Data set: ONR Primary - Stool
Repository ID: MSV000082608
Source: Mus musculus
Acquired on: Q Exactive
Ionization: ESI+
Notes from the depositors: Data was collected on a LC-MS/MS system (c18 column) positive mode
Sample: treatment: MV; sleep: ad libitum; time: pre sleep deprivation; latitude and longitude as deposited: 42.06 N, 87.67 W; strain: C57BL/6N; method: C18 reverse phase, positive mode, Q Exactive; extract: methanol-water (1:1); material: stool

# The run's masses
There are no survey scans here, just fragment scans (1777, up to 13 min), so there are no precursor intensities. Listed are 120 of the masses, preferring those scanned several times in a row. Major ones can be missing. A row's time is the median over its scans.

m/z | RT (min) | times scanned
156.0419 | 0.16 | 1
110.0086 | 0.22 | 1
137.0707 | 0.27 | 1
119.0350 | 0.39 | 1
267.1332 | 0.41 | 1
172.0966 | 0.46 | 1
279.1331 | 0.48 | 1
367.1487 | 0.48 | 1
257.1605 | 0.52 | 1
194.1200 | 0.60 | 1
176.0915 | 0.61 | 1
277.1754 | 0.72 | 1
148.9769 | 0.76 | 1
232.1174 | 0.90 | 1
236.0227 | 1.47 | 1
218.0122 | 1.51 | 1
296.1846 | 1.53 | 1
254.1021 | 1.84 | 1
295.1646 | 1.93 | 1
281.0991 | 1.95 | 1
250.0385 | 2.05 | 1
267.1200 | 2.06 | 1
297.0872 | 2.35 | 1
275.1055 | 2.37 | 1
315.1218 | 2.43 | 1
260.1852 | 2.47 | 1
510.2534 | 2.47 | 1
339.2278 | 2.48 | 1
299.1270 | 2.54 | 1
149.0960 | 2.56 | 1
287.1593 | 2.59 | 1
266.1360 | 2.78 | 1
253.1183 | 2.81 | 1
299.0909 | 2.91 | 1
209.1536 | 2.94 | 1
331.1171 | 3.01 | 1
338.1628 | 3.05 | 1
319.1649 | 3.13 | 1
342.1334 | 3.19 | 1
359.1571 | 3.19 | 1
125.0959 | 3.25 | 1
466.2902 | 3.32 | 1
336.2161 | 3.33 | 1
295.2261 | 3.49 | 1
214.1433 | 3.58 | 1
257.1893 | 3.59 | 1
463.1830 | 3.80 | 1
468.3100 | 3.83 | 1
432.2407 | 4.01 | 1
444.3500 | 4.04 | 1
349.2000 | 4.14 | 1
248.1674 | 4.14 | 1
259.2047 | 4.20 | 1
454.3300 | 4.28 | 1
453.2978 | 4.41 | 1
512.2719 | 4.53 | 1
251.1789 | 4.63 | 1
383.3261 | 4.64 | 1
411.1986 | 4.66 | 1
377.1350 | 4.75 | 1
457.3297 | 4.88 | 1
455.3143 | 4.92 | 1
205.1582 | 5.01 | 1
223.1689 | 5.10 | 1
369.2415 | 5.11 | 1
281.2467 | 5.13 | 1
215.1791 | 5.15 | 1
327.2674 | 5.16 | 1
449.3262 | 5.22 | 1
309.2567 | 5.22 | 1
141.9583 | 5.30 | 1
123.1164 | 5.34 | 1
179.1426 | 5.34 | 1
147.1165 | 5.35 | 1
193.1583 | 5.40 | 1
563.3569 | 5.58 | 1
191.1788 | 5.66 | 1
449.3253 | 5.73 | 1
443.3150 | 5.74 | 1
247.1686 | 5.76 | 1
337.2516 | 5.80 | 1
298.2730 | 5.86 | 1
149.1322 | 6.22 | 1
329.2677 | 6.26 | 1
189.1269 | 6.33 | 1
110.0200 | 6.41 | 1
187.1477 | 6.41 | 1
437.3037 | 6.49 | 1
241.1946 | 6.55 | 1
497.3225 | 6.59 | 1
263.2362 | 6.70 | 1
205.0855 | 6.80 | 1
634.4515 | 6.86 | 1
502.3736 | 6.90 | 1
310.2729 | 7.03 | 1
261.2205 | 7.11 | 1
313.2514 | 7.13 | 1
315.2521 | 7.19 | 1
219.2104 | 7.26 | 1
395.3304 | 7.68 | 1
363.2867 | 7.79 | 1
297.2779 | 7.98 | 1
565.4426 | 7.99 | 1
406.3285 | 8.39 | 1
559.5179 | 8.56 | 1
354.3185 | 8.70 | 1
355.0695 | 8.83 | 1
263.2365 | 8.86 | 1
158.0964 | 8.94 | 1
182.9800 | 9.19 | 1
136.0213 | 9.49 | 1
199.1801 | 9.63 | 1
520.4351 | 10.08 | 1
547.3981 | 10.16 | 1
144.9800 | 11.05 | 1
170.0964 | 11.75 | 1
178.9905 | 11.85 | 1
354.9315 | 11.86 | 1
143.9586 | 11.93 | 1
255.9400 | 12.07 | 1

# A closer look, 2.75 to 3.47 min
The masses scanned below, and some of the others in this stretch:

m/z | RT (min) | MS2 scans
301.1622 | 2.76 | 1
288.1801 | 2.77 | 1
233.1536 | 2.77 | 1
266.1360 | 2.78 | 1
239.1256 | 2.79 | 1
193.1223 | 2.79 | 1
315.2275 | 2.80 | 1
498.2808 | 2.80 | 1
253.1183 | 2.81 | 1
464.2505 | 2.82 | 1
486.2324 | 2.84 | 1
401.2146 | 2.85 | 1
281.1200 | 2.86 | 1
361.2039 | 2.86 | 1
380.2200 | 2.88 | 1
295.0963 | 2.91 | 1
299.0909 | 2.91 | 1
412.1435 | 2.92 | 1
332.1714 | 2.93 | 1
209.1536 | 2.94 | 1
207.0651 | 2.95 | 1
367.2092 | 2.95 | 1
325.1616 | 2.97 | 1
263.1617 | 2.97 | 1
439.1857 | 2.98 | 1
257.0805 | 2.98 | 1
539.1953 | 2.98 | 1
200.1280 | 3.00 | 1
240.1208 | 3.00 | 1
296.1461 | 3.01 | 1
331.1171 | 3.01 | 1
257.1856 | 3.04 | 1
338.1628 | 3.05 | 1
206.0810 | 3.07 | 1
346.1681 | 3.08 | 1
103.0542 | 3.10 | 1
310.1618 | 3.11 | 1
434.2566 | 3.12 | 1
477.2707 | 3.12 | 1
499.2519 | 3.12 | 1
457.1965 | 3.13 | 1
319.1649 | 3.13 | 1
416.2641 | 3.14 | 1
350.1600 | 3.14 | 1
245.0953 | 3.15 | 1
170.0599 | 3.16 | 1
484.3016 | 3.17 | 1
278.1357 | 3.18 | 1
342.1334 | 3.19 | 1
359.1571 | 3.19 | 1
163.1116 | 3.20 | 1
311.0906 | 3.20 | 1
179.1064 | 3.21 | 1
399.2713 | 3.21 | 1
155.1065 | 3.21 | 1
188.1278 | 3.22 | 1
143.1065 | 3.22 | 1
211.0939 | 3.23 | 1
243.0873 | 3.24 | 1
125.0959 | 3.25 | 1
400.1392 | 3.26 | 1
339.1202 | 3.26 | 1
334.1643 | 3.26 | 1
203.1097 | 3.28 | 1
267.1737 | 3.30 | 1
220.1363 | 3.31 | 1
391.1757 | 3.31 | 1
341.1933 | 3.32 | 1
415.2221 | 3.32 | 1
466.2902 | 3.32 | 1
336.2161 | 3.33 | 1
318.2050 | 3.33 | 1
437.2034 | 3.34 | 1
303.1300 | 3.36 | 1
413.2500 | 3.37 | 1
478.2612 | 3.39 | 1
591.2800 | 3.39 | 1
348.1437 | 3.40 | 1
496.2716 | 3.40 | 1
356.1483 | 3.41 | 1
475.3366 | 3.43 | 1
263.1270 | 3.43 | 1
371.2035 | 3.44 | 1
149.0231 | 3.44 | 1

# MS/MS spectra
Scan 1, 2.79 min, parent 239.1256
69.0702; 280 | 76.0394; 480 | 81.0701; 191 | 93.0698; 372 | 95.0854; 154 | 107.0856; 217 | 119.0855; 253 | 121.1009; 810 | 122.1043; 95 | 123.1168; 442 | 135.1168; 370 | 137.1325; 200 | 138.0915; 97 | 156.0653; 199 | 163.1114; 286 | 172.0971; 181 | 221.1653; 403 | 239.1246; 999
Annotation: Small ions: 172.0971 C8H14NO3+, 163.1114 C11H15O+, 137.1325 C10H17+, 123.1168 C9H15+, 121.1009 C9H13+, 95.0854 C7H11+, 81.0701 C6H9+, 76.0394 C2H6NO2+, 69.0702 C5H9+. Formula: undetermined. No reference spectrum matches.

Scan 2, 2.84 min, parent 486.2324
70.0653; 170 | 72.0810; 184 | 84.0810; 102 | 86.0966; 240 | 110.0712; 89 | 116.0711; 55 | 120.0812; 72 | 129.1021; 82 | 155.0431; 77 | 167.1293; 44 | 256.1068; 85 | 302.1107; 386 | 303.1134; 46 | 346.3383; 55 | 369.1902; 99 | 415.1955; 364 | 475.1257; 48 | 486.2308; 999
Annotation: Small ions: 129.1021 C6H13N2O+, 120.0812 C8H10N+, 116.0711 C5H10NO2+, 110.0712 C5H8N3+, 86.0966 C5H12N+, 84.0810 C5H10N+, 72.0810 C4H10N+, 70.0653 C4H8N+. Commonly read as 120.0812 (phenylalanine immonium), 110.0712 (histidine immonium), 86.0966 (leucine or isoleucine immonium), though other structures fit. Formula: undetermined. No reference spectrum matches.

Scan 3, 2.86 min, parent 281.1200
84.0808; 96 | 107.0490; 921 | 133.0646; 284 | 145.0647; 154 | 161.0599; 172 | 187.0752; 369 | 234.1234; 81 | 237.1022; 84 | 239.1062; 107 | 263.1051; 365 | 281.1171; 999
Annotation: Small ions: 107.0490 C7H7O+. Formula: undetermined. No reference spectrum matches.

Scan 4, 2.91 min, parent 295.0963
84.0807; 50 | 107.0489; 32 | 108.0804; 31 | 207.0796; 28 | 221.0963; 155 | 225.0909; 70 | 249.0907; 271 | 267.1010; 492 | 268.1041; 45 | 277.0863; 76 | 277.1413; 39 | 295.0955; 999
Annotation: Precursor loses H2O to 277.0863, CO to 267.1010, CH2O2 to 249.0907, C2H2O3 to 221.0963. Small ions: 108.0804 C7H10N+, 107.0489 C7H7O+, 84.0807 C5H10N+. Formula: undetermined. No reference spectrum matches.

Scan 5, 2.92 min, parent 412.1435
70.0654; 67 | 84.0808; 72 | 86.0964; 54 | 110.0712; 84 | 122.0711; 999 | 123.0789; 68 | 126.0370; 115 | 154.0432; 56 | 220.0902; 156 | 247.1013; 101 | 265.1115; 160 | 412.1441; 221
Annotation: Small ions: 122.0711 C6H8N3+, 110.0712 C5H8N3+, 86.0964 C5H12N+, 84.0808 C5H10N+, 70.0654 C4H8N+. Tentative formulas, best first: C20H22N5O3S+ 0.44. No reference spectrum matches.

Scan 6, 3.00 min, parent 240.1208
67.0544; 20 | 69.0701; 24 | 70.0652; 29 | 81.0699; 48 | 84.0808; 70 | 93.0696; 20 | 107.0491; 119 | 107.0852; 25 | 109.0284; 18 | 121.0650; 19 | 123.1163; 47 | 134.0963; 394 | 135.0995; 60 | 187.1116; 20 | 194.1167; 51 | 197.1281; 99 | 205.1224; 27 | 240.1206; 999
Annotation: C10H19NNaO4+; most likely C10H19NO4 as [M+Na]+. No structure assigned. Estimated probability 0.87. Class: Carboxylic acids and derivatives. This ion alone may not settle the call.
Peak formulas, by exact mass:
- 240.1206 C10H19NNaO4+ (precursor)
- 134.0963 C9H12N+
- 123.1163 C9H15+
- 121.0650 C8H9O+
- 109.0284 C6H5O2+
- 107.0852 C8H11+
- 107.0491 C7H7O+
- 93.0696 C7H9+
- 84.0808 C5H10N+
- 81.0699 C6H9+
- 70.0652 C4H8N+
- 69.0701 C5H9+
- 67.0544 C5H7+

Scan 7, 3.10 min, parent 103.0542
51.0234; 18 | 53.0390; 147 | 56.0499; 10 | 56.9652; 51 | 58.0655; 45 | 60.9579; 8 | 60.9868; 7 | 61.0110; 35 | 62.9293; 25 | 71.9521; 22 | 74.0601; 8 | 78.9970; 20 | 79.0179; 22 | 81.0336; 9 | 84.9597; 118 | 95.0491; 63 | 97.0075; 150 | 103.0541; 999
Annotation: Ion formula probably C8H7+. Possibly formed in the source.

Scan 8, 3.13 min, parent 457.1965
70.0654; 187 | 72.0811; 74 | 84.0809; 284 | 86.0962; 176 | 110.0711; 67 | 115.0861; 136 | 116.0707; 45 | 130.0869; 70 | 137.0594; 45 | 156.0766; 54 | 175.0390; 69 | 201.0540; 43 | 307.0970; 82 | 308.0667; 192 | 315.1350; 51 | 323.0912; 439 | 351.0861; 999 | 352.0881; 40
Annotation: C24H29N2O7+; most likely C24H28N2O7 as [M+H]+. No structure assigned. A better scan would help confirm this. Estimated probability 0.76.
Peak formulas, by exact mass:
- 323.0912 C19H15O5+
- 308.0667 C18H12O5+•
- 307.0970 C19H15O4+
- 201.0540 C12H9O3+
- 175.0390 C10H7O3+
- 137.0594 C8H9O2+
- 130.0869 C6H12NO2+
- 116.0707 C5H10NO2+
- 115.0861 C5H11N2O+
- 86.0962 C5H12N+
- 84.0809 C5H10N+
- 72.0811 C4H10N+
- 70.0654 C4H8N+

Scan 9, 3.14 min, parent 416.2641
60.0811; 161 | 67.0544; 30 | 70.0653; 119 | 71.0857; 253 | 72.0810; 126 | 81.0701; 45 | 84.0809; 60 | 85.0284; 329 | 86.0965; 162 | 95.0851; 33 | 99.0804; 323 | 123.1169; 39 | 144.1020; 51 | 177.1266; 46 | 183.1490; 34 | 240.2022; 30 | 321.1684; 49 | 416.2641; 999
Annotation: Tentatively the lipid CAR 14:2;O3 (C21H37NO7, [M+H]+). Estimated probability 0.57.
Peak formulas, by exact mass:
- 416.2641 C21H38NO7+ (precursor)
- 321.1684 C18H25O5+
- 177.1266 C12H17O+
- 144.1020 C7H14NO2+
- 123.1169 C9H15+
- 99.0804 C6H11O+
- 95.0851 C7H11+
- 86.0965 C5H12N+
- 85.0284 C4H5O2+
- 84.0809 C5H10N+
- 81.0701 C6H9+
- 72.0810 C4H10N+
- 71.0857 C5H11+
- 70.0653 C4H8N+
- 67.0544 C5H7+
- 60.0811 C3H10N+

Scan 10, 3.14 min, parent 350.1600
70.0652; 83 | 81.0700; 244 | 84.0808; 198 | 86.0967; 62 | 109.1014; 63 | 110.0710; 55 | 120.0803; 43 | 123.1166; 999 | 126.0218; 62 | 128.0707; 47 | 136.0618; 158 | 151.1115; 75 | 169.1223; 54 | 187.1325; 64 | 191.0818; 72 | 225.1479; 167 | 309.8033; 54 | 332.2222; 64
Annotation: Small ions: 169.1223 C10H17O2+, 151.1115 C10H15O+, 136.0618 C5H6N5+, 123.1166 C9H15+, 110.0710 C5H8N3+, 109.1014 C8H13+, 86.0967 C5H12N+, 84.0808 C5H10N+, 81.0700 C6H9+, 70.0652 C4H8N+. Commonly read as 136.0618 (protonated adenine), 84.0808 (lysine or pipecolate immonium), though other structures fit. Tentative formulas, best first: C10H30N3O6P2+ 0.16. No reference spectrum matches.

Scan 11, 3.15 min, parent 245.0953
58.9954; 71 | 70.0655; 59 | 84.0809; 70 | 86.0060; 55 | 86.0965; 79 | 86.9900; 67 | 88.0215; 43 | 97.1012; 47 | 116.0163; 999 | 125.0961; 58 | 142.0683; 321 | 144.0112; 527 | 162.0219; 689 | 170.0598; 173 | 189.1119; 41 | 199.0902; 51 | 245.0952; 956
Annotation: C10H17N2O3S+; most likely C10H16N2O3S as [M+H]+. No structure assigned. Estimated probability 0.85. Class: Carboxylic acids and derivatives.
Peak formulas, by exact mass:
- 245.0952 C10H17N2O3S+ (precursor)
- 199.0902 C9H15N2OS+ (CH2O2 lost)
- 162.0219 C5H8NO3S+ (C5H9N lost)
- 144.0112 C5H6NO2S+
- 142.0683 C7H12NS+
- 125.0961 C8H13O+
- 116.0163 C4H6NOS+
- 97.1012 C7H13+
- 88.0215 C3H6NS+
- 86.9900 C3H3OS+
- 86.0965 C5H12N+
- 86.0060 C3H4NS+
- 84.0809 C5H10N+
- 70.0655 C4H8N+
- 58.9954 C2H3S+

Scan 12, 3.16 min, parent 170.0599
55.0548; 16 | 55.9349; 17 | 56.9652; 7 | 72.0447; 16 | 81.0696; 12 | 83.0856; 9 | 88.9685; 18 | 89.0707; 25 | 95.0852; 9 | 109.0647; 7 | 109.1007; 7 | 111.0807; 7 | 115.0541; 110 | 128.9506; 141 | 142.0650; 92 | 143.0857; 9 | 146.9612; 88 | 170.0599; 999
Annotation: Composition C11H8NO+; not identified further.

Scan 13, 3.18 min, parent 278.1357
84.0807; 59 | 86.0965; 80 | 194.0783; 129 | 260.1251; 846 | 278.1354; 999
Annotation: C13H21NNaO4+; most likely C13H21NO4 as [M+Na]+. No structure assigned. Estimated probability 0.80.
Peak formulas, by exact mass:
- 278.1354 C13H21NNaO4+ (precursor)
- 260.1251 C13H19NNaO3+ (H2O lost)
- 194.0783 C8H13NNaO3+ (C5H8O lost)
- 86.0965 C5H12N+
- 84.0807 C5H10N+

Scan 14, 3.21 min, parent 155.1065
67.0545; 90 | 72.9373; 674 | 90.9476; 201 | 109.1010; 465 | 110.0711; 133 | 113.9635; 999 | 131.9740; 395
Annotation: C9H15O2+; most likely C9H14O2 as [M+H]+. No structure assigned. Much of the strong signal is not assigned to this ion.

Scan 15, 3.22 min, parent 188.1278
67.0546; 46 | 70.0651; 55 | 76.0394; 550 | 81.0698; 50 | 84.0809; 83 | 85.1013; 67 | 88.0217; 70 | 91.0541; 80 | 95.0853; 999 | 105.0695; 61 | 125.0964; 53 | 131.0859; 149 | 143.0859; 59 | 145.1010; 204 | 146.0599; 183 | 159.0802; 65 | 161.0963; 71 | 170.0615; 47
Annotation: C9H18NO3+; most likely C9H17NO3 as [M+H]+. No structure assigned. Estimated probability 0.83.
Peak formulas, by exact mass:
- 125.0964 C8H13O+ (CH5NO2 lost)
- 105.0695 C8H9+
- 95.0853 C7H11+ (C2H7NO3 lost)
- 91.0541 C7H7+
- 85.1013 C6H13+
- 84.0809 C5H10N+
- 81.0698 C6H9+
- 76.0394 C2H6NO2+
- 70.0651 C4H8N+
- 67.0546 C5H7+

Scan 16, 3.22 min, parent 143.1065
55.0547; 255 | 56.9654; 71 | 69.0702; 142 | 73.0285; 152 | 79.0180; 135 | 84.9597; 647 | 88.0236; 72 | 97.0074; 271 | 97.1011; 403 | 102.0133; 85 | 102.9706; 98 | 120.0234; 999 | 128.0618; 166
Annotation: C8H15O2+; most likely C8H14O2 as [M+H]+. No structure assigned. Much of the strong signal is not assigned to this ion.

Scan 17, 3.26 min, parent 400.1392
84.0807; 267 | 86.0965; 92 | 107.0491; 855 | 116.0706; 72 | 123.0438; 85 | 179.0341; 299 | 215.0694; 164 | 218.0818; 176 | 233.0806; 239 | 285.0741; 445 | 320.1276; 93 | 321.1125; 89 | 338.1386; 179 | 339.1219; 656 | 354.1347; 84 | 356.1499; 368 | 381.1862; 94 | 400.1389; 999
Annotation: Ion formula probably C21H22NO7+. Estimated probability 0.78.
Peak formulas, by exact mass:
- 400.1389 C21H22NO7+ (precursor)
- 356.1499 C20H22NO5+ (CO2 lost)
- 354.1347 C20H20NO5+ (CH2O2 lost)
- 339.1219 C20H19O5+ (CH3NO2 lost)
- 338.1386 C20H20NO4+ (CH2O3 lost)
- 321.1125 C20H17O4+ (CH5NO3 lost)
- 320.1276 C20H18NO3+ (CH4O4 lost)
- 285.0741 C16H13O5+
- 233.0806 C13H13O4+
- 218.0818 C12H12NO3+
- 215.0694 C13H11O3+
- 179.0341 C9H7O4+
- 123.0438 C7H7O2+
- 116.0706 C5H10NO2+
- 107.0491 C7H7O+
- 86.0965 C5H12N+
- 84.0807 C5H10N+

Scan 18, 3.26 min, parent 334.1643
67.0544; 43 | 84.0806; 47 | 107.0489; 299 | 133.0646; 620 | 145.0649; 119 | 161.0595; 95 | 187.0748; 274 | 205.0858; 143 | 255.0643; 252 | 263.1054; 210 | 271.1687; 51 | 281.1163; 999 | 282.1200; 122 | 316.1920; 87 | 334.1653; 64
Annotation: C18H24NO5+; most likely C18H20O5 as [M+NH4]+. No structure assigned. Estimated probability 0.95.
Peak formulas, by exact mass:
- 334.1653 C18H24NO5+ (precursor)
- 281.1163 C18H17O3+ (2 H2O + NH3 lost)
- 263.1054 C18H15O2+
- 205.0858 C12H13O3+
- 187.0748 C12H11O2+
- 161.0595 C10H9O2+
- 145.0649 C10H9O+
- 133.0646 C9H9O+
- 107.0489 C7H7O+
- 67.0544 C5H7+

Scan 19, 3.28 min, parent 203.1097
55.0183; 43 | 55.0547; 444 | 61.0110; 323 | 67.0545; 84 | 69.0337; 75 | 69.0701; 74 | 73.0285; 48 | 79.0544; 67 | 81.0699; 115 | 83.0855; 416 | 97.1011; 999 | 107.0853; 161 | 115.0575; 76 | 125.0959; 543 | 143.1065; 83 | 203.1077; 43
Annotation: Composition C10H19O2S+; not identified further. Estimated probability 0.98.
Peak formulas, by exact mass:
- 203.1077 C10H19O2S+ (precursor)
- 143.1065 C8H15O2+ (C2H4S lost)
- 125.0959 C8H13O+ (C2H6OS lost)
- 115.0575 C6H11S+ (C4H8O2 lost)
- 107.0853 C8H11+
- 97.1011 C7H13+
- 83.0855 C6H11+
- 81.0699 C6H9+
- 79.0544 C6H7+
- 73.0285 C3H5O2+
- 69.0701 C5H9+
- 69.0337 C4H5O+
- 67.0545 C5H7+
- 61.0110 C2H5S+
- 55.0547 C4H7+
- 55.0183 C3H3O+

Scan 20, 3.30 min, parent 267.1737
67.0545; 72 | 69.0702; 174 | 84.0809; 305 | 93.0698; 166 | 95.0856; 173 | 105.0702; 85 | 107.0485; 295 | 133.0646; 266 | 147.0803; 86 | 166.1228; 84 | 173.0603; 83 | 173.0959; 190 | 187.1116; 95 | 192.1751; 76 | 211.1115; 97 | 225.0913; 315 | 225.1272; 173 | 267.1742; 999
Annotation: Precursor loses C3H6 to 225.1272, C4H8 to 211.1115. Small ions: 105.0702 C8H9+, 95.0856 C7H11+, 93.0698 C7H9+, 69.0702 C5H9+, 67.0545 C5H7+. Formula: undetermined. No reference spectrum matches.

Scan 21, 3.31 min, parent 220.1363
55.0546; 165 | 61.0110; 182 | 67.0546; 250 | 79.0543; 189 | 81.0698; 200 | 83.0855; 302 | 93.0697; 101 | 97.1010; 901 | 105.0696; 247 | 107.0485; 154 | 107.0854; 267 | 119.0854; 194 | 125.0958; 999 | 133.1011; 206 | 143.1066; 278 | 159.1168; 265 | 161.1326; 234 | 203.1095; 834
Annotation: Ion formula probably C10H22NO2S+. Estimated probability 0.70.
Peak formulas, by exact mass:
- 203.1095 C10H19O2S+ (NH3 lost)
- 143.1066 C8H15O2+ (C2H7NS lost)
- 133.1011 C10H13+
- 125.0958 C8H13O+
- 119.0854 C9H11+
- 107.0854 C8H11+
- 107.0485 C7H7O+
- 105.0696 C8H9+
- 97.1010 C7H13+
- 93.0697 C7H9+
- 83.0855 C6H11+
- 81.0698 C6H9+
- 79.0543 C6H7+
- 67.0546 C5H7+
- 61.0110 C2H5S+
- 55.0546 C4H7+

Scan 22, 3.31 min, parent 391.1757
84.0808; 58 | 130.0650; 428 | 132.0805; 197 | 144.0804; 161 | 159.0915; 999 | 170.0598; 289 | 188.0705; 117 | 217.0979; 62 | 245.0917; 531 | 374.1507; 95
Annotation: [M+H]+ of H-trp-trp-oh (C22H22N4O3); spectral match. NC(Cc1c[nH]c2ccccc12)C(=O)NC(Cc1c[nH]c2ccccc12)C(=O)O. (Organic acids and derivatives / Carboxylic acids and derivatives).
Peak formulas, by exact mass:
- 374.1507 C22H20N3O3+ (NH3 lost)
- 245.0917 C13H13N2O3+
- 188.0705 C11H10NO2+ from *C(Cc1c[nH]c2ccccc12)C(=O)O
- 170.0598 C11H8NO+
- 159.0915 C10H11N2+ tryptophan immonium
- 144.0804 C10H10N+
- 132.0805 C9H10N+ from *Cc1c[nH]c2ccccc12
- 130.0650 C9H8N+ indolylmethyl (quinolinium)
- 84.0808 C5H10N+

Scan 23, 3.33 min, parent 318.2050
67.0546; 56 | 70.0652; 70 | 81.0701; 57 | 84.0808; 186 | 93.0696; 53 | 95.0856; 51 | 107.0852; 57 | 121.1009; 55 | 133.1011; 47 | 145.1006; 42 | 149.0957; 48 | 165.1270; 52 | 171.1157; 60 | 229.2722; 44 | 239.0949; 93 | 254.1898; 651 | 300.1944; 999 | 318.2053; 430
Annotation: Composition C19H28NO3+; not identified further. Estimated probability 1.00.
Peak formulas, by exact mass:
- 318.2053 C19H28NO3+ (precursor)
- 300.1944 C19H26NO2+ (H2O lost)
- 254.1898 C18H24N+ (CH2O2 + H2O lost)
- 171.1157 C13H15+
- 165.1270 C11H17O+
- 149.0957 C10H13O+
- 145.1006 C11H13+
- 133.1011 C10H13+
- 121.1009 C9H13+
- 107.0852 C8H11+
- 95.0856 C7H11+
- 93.0696 C7H9+
- 84.0808 C5H10N+
- 81.0701 C6H9+
- 70.0652 C4H8N+
- 67.0546 C5H7+

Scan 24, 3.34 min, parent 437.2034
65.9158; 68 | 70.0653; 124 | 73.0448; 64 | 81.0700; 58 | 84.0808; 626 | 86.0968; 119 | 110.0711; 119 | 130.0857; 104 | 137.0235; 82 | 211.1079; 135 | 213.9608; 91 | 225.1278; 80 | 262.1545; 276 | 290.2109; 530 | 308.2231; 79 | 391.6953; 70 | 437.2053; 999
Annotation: C23H30N2NaO5+; most likely C23H30N2O5 as [M+Na]+. No structure assigned. Estimated probability 0.93. Class: Phenols. This ion alone may not settle the call.
Peak formulas, by exact mass:
- 437.2053 C23H30N2NaO5+ (precursor)
- 290.2109 C18H28NO2+
- 225.1278 C16H17O+
- 211.1079 C10H15N2O3+
- 137.0235 C7H5O3+
- 130.0857 C6H12NO2+
- 86.0968 C5H12N+
- 84.0808 C5H10N+
- 81.0700 C6H9+
- 70.0653 C4H8N+

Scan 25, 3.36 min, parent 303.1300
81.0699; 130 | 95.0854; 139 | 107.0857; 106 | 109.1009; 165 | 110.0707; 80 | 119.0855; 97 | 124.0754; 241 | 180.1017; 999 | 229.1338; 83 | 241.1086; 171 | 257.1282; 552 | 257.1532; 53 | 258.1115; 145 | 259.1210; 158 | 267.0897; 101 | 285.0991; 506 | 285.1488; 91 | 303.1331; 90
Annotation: Small ions: 124.0754 C7H10NO+, 119.0855 C9H11+, 110.0707 C5H8N3+, 109.1009 C8H13+, 107.0857 C8H11+, 95.0854 C7H11+, 81.0699 C6H9+. Formula: undetermined. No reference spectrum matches.

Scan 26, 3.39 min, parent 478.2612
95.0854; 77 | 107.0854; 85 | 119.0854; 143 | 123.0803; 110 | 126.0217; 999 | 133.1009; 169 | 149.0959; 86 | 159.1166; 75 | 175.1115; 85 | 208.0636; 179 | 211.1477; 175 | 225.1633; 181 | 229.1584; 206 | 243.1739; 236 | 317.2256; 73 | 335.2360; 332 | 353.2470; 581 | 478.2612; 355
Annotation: Composition C26H40NO5S+; not identified further. Estimated probability 0.99. Class: Steroids and steroid derivatives.
Peak formulas, by exact mass:
- 478.2612 C26H40NO5S+ (precursor)
- 353.2470 C24H33O2+
- 335.2360 C24H31O+
- 317.2256 C24H29+
- 243.1739 C17H23O+
- 229.1584 C16H21O+
- 225.1633 C17H21+
- 211.1477 C16H19+
- 208.0636 C7H14NO4S+
- 175.1115 C12H15O+
- 159.1166 C12H15+
- 149.0959 C10H13O+
- 133.1009 C10H13+
- 126.0217 C2H8NO3S+
- 123.0803 C8H11O+
- 119.0854 C9H11+
- 107.0854 C8H11+
- 95.0854 C7H11+

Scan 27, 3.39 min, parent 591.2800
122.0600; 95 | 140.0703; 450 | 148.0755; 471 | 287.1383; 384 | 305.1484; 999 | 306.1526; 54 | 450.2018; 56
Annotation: Ion formula probably C32H39N4O7+. Estimated probability 0.65.
Peak formulas, by exact mass:
- 450.2018 C25H28N3O5+
- 305.1484 C16H21N2O4+
- 287.1383 C16H19N2O3+
- 148.0755 C9H10NO+
- 140.0703 C7H10NO2+
- 122.0600 C7H8NO+

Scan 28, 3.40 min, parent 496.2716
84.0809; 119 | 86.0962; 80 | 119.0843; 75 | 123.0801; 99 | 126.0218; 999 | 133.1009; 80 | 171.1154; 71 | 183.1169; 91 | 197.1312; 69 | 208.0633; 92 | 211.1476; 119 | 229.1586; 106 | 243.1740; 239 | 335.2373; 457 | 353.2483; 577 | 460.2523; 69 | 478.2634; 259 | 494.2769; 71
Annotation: C26H42NO6S+; most likely C26H41NO6S as [M+H]+. No structure assigned. Estimated probability 0.77. Class: Steroids and steroid derivatives.
Peak formulas, by exact mass:
- 478.2634 C26H40NO5S+ (H2O lost)
- 460.2523 C26H38NO4S+ (2 H2O lost)
- 353.2483 C24H33O2+
- 335.2373 C24H31O+
- 243.1740 C17H23O+
- 229.1586 C16H21O+
- 211.1476 C16H19+
- 208.0633 C7H14NO4S+
- 197.1312 C15H17+
- 183.1169 C14H15+
- 133.1009 C10H13+
- 126.0218 C2H8NO3S+
- 123.0801 C8H11O+
- 86.0962 C5H12N+
- 84.0809 C5H10N+
Possible structures for C26H41NO6S [M+H]+ (probability):
- CC(CCC(=O)NCCS(=O)(=O)O)C1CCC2C3CCC4CC(=O)CCC4(C)C3=CC(O)C12C (in silico) 0.12
- CC(CCC(=O)NCCS(=O)(=O)O)C1CCC2C3CC(O)C4=CC(=O)CCC4(C)C3CCC12C (in silico) 0.04
- something else 0.84

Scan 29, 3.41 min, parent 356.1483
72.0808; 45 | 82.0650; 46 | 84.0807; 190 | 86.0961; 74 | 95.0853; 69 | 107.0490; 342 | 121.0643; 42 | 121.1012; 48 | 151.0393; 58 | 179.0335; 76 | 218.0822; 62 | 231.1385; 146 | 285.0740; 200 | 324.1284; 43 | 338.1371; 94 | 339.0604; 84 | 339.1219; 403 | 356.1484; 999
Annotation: Ion formula probably C20H22NO5+. Estimated probability 0.89.
Peak formulas, by exact mass:
- 356.1484 C20H22NO5+ (precursor)
- 339.1219 C20H19O5+ (NH3 lost)
- 338.1371 C20H20NO4+ (H2O lost)
- 231.1385 C15H19O2+
- 179.0335 C9H7O4+
- 151.0393 C8H7O3+
- 121.1012 C9H13+
- 121.0643 C8H9O+
- 107.0490 C7H7O+
- 95.0853 C7H11+
- 86.0961 C5H12N+
- 84.0807 C5H10N+
- 82.0650 C5H8N+
- 72.0808 C4H10N+
Possible structures for C20H21NO5 [M+H]+ (probability):
- O=C1CC(c2ccc(O)cc2)Oc2cc(O)c(C3CCCCN3)c(O)c21 0.26
- O=C1c2c(cc(O)c(C3CCCCN3)c2O)OCC1c1ccc(O)cc1 (in silico) 0.03
- something else 0.71

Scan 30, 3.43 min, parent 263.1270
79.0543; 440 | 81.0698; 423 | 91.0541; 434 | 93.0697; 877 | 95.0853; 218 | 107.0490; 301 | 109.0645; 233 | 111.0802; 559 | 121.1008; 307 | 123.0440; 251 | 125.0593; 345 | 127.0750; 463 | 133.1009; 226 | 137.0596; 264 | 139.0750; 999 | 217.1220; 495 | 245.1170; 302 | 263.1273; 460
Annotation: Level 4: C15H19O4+.
Peak formulas, by exact mass:
- 263.1273 C15H19O4+ (precursor)
- 245.1170 C15H17O3+ (H2O lost)
- 217.1220 C14H17O2+ (CH2O2 lost)
- 139.0750 C8H11O2+
- 137.0596 C8H9O2+
- 133.1009 C10H13+
- 127.0750 C7H11O2+
- 125.0593 C7H9O2+
- 123.0440 C7H7O2+
- 121.1008 C9H13+
- 111.0802 C7H11O+
- 109.0645 C7H9O+
- 107.0490 C7H7O+
- 95.0853 C7H11+
- 93.0697 C7H9+
- 91.0541 C7H7+
- 81.0698 C6H9+
- 79.0543 C6H7+

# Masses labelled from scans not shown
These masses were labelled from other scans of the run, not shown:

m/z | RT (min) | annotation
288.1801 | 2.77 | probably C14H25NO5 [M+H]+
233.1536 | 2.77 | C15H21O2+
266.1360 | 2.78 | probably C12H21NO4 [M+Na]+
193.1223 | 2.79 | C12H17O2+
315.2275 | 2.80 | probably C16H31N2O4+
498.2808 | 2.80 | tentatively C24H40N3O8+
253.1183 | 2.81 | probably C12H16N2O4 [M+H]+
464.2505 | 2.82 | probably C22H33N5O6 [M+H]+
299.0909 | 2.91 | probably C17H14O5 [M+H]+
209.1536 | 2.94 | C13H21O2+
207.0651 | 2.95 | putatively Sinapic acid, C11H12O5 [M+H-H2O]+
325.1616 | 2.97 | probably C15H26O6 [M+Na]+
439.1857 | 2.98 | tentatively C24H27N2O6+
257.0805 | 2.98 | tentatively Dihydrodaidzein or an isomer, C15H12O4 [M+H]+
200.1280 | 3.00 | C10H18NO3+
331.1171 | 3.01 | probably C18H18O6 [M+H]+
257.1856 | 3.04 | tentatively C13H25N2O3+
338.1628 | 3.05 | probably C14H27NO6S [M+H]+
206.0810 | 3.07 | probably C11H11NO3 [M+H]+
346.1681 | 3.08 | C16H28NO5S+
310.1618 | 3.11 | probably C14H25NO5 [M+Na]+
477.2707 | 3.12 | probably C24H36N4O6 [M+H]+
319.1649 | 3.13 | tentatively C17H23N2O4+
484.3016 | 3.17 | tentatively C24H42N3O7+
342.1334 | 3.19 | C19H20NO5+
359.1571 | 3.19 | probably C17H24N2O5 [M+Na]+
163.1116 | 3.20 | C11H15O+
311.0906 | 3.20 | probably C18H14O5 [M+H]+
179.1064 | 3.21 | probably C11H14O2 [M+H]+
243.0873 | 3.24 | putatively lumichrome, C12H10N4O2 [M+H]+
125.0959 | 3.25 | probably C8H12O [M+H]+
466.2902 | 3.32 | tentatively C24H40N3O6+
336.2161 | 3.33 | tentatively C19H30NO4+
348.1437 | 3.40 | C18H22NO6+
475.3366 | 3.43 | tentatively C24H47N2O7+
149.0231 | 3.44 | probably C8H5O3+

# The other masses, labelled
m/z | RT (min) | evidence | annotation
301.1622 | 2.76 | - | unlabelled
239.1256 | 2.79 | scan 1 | unlabelled
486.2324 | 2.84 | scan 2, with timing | probably [M+Na]+ of the molecule that gives 464.2505 (C22H33N5O6)
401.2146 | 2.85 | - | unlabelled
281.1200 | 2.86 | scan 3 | unlabelled
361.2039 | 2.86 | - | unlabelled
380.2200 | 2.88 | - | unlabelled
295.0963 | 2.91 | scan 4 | unlabelled
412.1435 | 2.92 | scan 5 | unlabelled
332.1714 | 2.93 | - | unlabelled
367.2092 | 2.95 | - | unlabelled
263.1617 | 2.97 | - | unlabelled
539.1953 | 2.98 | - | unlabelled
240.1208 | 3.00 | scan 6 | probably C10H19NO4 [M+Na]+
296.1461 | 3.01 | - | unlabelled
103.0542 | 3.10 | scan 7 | tentatively C8H7+
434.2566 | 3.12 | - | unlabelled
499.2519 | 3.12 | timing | probably [M+Na]+ of the molecule that gives 477.2707 (C24H36N4O6)
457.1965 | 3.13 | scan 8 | probably C24H28N2O7 [M+H]+
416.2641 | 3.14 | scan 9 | tentatively CAR 14:2;O3, C21H37NO7 [M+H]+
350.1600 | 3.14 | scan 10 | unlabelled
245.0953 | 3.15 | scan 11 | probably C10H16N2O3S [M+H]+
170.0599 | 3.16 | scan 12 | probably C11H8NO+
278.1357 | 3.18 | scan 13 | probably C13H21NO4 [M+Na]+
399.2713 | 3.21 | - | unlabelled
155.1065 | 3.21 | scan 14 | probably C9H14O2 [M+H]+ (the spectrum may be mixed)
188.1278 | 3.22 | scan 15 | probably C9H17NO3 [M+H]+
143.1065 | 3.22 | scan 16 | probably C8H14O2 [M+H]+ (the spectrum may be mixed)
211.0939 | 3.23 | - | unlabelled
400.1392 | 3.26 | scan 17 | tentatively C21H22NO7+
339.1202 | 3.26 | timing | probably [M+Na]+ of the molecule that gives 334.1643 (C18H20O5)
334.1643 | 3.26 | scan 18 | probably C18H20O5 [M+NH4]+
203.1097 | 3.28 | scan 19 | C10H19O2S+
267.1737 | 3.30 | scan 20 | unlabelled
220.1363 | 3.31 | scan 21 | tentatively C10H22NO2S+
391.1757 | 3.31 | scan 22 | putatively H-trp-trp-oh, C22H22N4O3 [M+H]+
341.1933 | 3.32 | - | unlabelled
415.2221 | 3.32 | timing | probably [M+H]+ of the molecule that gives 437.2034 (C23H30N2O5)
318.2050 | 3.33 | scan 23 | C19H28NO3+
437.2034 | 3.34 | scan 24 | probably C23H30N2O5 [M+Na]+
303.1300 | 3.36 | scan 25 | unlabelled
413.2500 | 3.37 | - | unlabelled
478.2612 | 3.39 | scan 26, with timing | probably [M+H-H2O]+ of the molecule that gives 496.2716 (C26H41NO6S)
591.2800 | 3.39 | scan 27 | tentatively C32H39N4O7+
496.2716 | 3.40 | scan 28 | probably C26H41NO6S [M+H]+
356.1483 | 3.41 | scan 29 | tentatively C20H22NO5+
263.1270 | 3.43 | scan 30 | C15H19O4+
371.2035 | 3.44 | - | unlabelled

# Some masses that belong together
- At 2.82 min, 2 masses probably come from one molecule, C22H33N5O6: 464.2505 [M+H]+ and 486.2324 [M+Na]+.
- At 3.12 min, 2 masses probably come from one molecule, C24H36N4O6: 477.2707 [M+H]+ and 499.2519 [M+Na]+.
- At 3.26 min, 2 masses probably come from one molecule, C18H20O5: 334.1643 [M+NH4]+ and 339.1202 [M+Na]+.
- At 3.34 min, 2 masses probably come from one molecule, C23H30N2O5: 437.2034 [M+Na]+ and 415.2221 [M+H]+.
- At 3.40 min, 2 masses probably come from one molecule, C26H41NO6S: 496.2716 [M+H]+ and 478.2612 [M+H-H2O]+.